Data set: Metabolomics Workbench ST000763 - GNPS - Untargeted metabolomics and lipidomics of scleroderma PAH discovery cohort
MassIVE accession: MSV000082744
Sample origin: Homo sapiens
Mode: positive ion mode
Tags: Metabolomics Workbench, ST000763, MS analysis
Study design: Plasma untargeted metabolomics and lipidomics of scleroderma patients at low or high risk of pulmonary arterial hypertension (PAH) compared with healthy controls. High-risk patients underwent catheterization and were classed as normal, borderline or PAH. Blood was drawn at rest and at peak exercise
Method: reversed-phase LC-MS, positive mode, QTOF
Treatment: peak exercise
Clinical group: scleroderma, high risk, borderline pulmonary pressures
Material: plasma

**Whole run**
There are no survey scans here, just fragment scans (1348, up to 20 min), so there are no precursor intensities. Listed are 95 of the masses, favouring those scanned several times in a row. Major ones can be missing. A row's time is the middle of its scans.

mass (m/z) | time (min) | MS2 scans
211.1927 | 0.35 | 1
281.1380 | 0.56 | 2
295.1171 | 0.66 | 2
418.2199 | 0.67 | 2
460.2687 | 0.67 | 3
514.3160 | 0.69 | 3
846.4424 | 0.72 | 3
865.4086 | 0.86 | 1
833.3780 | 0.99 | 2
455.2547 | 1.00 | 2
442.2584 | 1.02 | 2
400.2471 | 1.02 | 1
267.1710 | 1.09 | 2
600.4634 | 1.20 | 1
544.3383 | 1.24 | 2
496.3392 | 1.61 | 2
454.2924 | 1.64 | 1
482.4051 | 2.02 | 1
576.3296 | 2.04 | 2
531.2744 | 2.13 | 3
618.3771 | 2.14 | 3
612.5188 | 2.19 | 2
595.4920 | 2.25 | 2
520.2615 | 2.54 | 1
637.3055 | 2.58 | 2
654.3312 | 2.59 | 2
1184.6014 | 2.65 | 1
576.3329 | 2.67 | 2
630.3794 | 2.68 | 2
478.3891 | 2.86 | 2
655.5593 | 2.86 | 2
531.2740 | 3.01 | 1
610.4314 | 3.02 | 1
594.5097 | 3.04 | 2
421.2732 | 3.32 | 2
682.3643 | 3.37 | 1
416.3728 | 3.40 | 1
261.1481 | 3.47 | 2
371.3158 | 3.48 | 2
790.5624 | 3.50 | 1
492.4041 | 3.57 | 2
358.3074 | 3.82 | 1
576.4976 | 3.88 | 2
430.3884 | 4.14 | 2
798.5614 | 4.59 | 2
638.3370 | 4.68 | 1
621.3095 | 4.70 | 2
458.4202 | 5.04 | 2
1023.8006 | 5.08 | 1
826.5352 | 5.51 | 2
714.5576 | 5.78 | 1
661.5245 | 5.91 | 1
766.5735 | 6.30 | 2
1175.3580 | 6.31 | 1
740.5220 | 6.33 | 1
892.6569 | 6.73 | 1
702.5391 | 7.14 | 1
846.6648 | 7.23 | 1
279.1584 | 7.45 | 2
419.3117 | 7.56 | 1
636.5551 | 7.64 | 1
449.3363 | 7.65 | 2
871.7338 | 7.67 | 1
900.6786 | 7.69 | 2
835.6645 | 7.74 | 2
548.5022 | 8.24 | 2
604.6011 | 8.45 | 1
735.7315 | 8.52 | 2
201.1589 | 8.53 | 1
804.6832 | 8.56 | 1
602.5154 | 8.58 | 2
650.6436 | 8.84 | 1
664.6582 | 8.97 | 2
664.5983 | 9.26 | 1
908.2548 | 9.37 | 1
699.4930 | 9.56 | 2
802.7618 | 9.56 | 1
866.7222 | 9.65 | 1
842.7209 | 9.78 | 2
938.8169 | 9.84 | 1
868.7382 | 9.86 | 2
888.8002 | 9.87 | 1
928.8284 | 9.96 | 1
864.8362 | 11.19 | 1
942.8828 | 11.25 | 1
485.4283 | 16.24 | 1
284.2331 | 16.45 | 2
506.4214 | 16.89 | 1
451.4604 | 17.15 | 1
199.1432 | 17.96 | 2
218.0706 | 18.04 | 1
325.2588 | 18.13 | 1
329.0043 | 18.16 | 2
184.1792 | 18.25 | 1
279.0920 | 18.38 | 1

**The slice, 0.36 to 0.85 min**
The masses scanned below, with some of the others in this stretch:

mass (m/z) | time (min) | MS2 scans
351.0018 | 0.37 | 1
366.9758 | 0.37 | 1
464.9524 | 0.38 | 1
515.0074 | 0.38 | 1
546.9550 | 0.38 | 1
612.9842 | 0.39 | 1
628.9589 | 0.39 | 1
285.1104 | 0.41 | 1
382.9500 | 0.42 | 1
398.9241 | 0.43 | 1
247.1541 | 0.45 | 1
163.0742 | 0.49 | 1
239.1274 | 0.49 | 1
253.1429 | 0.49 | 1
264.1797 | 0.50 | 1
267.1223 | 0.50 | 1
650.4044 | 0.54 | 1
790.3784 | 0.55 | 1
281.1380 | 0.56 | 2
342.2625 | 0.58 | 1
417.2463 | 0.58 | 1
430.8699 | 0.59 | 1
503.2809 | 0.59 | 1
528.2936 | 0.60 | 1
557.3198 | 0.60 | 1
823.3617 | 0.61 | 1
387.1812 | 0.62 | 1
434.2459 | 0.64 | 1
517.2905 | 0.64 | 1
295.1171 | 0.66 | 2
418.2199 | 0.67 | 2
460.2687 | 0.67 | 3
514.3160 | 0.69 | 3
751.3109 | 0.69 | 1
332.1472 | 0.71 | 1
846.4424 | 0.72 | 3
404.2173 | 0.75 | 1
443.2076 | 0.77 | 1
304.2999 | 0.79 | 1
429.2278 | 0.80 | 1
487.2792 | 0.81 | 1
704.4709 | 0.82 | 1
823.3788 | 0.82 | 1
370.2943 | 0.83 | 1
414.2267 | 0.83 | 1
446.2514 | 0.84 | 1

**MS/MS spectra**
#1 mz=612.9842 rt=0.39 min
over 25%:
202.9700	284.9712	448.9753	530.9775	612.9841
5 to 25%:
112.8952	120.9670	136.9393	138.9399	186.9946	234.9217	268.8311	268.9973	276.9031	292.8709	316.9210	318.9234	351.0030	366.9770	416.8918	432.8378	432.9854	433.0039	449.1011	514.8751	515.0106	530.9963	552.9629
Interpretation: Likely inorganic or metal-containing ion.

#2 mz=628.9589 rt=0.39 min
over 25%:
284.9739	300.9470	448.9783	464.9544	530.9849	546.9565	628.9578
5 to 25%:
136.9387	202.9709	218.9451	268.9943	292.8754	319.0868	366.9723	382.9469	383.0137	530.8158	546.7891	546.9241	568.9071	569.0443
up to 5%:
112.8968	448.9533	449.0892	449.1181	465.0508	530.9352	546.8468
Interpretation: Likely inorganic or metal-containing ion.

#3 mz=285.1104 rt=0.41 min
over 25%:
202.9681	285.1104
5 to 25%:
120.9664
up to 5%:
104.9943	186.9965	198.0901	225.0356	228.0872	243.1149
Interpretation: Tentative composition C15H18NaO4+. Another ion of the same compound would help confirm this.

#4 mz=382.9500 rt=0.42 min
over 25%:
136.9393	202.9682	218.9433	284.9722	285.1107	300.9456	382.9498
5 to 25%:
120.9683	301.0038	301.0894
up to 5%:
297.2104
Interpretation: Likely inorganic or metal-containing ion.

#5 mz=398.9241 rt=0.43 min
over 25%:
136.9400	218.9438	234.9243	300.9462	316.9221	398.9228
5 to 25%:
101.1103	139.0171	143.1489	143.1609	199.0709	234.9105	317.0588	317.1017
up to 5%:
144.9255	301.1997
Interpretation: Likely inorganic or metal-containing ion.

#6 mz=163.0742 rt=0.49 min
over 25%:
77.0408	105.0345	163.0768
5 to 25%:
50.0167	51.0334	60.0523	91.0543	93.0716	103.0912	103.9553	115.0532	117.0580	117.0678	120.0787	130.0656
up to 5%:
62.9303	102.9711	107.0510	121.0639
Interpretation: Composition C10H11O2+; not identified further. May be an in-source fragment.
Peak assignments: m/z 163.0768 C10H11O2+ (precursor); m/z 121.0639 C8H9O+; m/z 115.0532 C9H7+; m/z 105.0345 C7H5O+; m/z 91.0543 C7H7+

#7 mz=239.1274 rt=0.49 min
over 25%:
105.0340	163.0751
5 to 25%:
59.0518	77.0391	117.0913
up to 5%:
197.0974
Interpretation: Likely formula C13H18O4 ([M+H]+, ion C13H19O4+).
Candidates for C13H18O4 [M+H]+, with the chance of each: 1-(2-hydroxypropoxy)propan-2-yl benzoate, CC(O)COCC(C)OC(=O)c1ccccc1 (0.18); 1-(1-hydroxypropan-2-yloxy)propan-2-yl benzoate, CC(CO)OCC(C)OC(=O)c1ccccc1 (0.05); 2-(2-hydroxypropoxy)propyl benzoate, CC(O)COC(C)COC(=O)c1ccccc1 (0.03); 3-(3-hydroxypropoxy)propyl benzoate, O=C(OCCCOCCCO)c1ccccc1 (0.03); something else (0.71)
Peak assignments: m/z 163.0751 C10H11O2+; m/z 117.0913 C6H13O2+; m/z 105.0340 C7H5O+; m/z 77.0391 C6H5+

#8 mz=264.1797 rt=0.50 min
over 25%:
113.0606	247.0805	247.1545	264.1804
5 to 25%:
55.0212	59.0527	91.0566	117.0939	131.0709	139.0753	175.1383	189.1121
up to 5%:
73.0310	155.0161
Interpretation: Likely formula C12H22O5 ([M+NH4]+, ion C12H26NO5+).
Peak assignments: m/z 264.1804 C12H26NO5+ (precursor); m/z 247.1545 C12H23O5+; m/z 189.1121 C9H17O4+; m/z 139.0753 C8H11O2+; m/z 131.0709 C6H11O3+; m/z 113.0606 C6H9O2+

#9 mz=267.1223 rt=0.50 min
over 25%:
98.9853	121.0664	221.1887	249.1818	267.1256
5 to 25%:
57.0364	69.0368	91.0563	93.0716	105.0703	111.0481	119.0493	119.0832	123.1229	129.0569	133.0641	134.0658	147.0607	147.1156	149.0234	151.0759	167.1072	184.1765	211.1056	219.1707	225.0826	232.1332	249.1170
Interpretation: Neutral losses: C6H10O5 to 105.0703. By mass alone: 105.0703 C8H9+.

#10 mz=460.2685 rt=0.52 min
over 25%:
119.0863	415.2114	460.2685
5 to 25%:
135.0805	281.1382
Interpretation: Tentative composition C26H38NO6+.
Peak assignments: m/z 460.2685 C26H38NO6+ (precursor); m/z 415.2114 C24H31O6+; m/z 281.1382 C15H21O5+; m/z 135.0805 C9H11O+; m/z 119.0863 C9H11+

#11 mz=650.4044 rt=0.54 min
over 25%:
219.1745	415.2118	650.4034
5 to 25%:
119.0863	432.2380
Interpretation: Ranked ion formulas (unconfirmed): C39H56NO7+ 0.32. By mass alone: 119.0863 C9H11+.

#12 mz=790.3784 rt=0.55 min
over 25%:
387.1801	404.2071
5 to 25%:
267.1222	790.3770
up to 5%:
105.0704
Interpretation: Tentative composition C44H56NO12+. Another ion of the same compound would help confirm this.
Peak assignments: m/z 790.3770 C44H56NO12+ (precursor); m/z 404.2071 C22H30NO6+; m/z 387.1801 C22H27O6+; m/z 267.1222 C14H19O5+; m/z 105.0704 C8H9+

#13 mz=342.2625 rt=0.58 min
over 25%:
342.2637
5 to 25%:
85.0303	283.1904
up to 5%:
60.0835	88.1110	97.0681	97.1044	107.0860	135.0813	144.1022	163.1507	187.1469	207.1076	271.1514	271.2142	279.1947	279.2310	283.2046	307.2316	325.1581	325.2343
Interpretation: Composition C19H36NO4+; not identified further.

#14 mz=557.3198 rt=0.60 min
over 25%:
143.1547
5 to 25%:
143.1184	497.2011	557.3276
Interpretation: By mass alone: 143.1547 C8H19N2+, 143.1184 C7H15N2O+.

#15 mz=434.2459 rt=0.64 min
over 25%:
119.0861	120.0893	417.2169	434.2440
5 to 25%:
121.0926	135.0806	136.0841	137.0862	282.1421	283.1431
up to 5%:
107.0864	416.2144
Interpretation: Tentative composition C26H32N3O3+. A better scan would help confirm this.
Peak assignments: m/z 434.2440 C26H32N3O3+ (precursor); m/z 417.2169 C26H29N2O3+; m/z 283.1431 C17H19N2O2+; m/z 135.0806 C9H11O+; m/z 119.0861 C9H11+; m/z 107.0864 C8H11+

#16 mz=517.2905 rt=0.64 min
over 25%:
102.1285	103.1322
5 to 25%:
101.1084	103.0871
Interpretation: By mass alone: 103.0871 C4H11N2O+, 102.1285 C6H16N+, 101.1084 C5H13N2+.

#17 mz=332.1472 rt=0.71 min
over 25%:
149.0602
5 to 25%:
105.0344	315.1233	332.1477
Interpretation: [M+NH4]+ of C18H18O5, probably Diethylene glycol dibenzoate, O=C(OCCOCCOC(=O)c1ccccc1)c1ccccc1. Likely class: Benzene and substituted derivatives.
Candidates for C18H18O5 [M+NH4]+, with the chance of each: Diethylene glycol dibenzoate, O=C(OCCOCCOC(=O)c1ccccc1)c1ccccc1 (0.87); something else (0.13)
Peak assignments: m/z 332.1477 C18H22NO5+ (precursor); m/z 315.1233 C18H19O5+; m/z 149.0602 C9H9O2+ (piece *CCOC(=O)c1ccccc1); m/z 105.0344 C7H5O+ benzoyl

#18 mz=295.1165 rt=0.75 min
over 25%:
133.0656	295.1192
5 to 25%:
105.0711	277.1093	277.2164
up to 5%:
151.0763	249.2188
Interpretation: Composition C15H19O6+; not identified further. A better scan would help confirm this.
Peak assignments: m/z 295.1192 C15H19O6+ (precursor); m/z 151.0763 C9H11O2+; m/z 133.0656 C9H9O+

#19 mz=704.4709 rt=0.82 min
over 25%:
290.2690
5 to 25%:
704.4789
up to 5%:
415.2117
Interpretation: Ranked ion formulas (unconfirmed): C33H71NO12P+ 0.13.

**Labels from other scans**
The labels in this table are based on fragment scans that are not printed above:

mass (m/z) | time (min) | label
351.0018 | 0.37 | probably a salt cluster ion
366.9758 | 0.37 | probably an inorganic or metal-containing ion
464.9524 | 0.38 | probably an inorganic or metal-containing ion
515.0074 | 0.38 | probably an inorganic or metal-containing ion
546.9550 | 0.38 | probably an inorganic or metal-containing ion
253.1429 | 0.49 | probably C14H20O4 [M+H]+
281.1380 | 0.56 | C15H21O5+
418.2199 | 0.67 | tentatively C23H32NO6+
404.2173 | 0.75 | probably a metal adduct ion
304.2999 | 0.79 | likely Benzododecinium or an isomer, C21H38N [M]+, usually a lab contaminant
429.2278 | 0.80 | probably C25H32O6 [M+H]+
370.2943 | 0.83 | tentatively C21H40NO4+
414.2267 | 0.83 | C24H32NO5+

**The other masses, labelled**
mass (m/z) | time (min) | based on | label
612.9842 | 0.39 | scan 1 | probably an inorganic or metal-containing ion
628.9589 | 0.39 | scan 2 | probably an inorganic or metal-containing ion
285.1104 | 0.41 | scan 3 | tentatively C15H18NaO4+
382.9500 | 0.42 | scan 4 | probably an inorganic or metal-containing ion
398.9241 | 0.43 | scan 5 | probably an inorganic or metal-containing ion
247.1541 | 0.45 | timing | probably [M+H]+ of the molecule that gives 264.1797 (C12H22O5)
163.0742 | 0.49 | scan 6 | probably C10H11O2+
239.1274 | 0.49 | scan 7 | probably C13H18O4 [M+H]+
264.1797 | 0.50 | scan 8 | probably C12H22O5 [M+NH4]+
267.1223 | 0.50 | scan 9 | unassigned
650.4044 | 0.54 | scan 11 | unassigned
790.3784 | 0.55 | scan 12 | tentatively C44H56NO12+
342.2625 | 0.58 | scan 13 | probably C19H36NO4+
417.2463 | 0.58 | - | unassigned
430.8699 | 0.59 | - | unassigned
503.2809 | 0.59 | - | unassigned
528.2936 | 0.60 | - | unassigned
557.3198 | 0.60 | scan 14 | unassigned
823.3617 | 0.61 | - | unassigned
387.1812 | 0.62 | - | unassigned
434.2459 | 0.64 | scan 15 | tentatively C26H32N3O3+
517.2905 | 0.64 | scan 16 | unassigned
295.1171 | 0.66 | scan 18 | probably C15H19O6+
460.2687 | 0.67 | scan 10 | tentatively C26H38NO6+
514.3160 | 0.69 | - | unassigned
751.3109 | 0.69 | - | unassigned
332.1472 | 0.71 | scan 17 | likely Diethylene glycol dibenzoate, C18H18O5 [M+NH4]+, usually a lab contaminant
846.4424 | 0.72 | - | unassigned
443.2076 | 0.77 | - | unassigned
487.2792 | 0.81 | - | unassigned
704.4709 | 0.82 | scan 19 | unassigned
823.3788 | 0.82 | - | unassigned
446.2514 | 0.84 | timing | probably [M+NH4]+ of the molecule that gives 429.2278 (C25H32O6)

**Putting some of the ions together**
- At 0.50 min, 2 masses probably come from one molecule, C12H22O5: 264.1797 [M+NH4]+ and 247.1541 [M+H]+.
- At 0.80 min, 2 masses probably come from one molecule, C25H32O6: 429.2278 [M+H]+ and 446.2514 [M+NH4]+.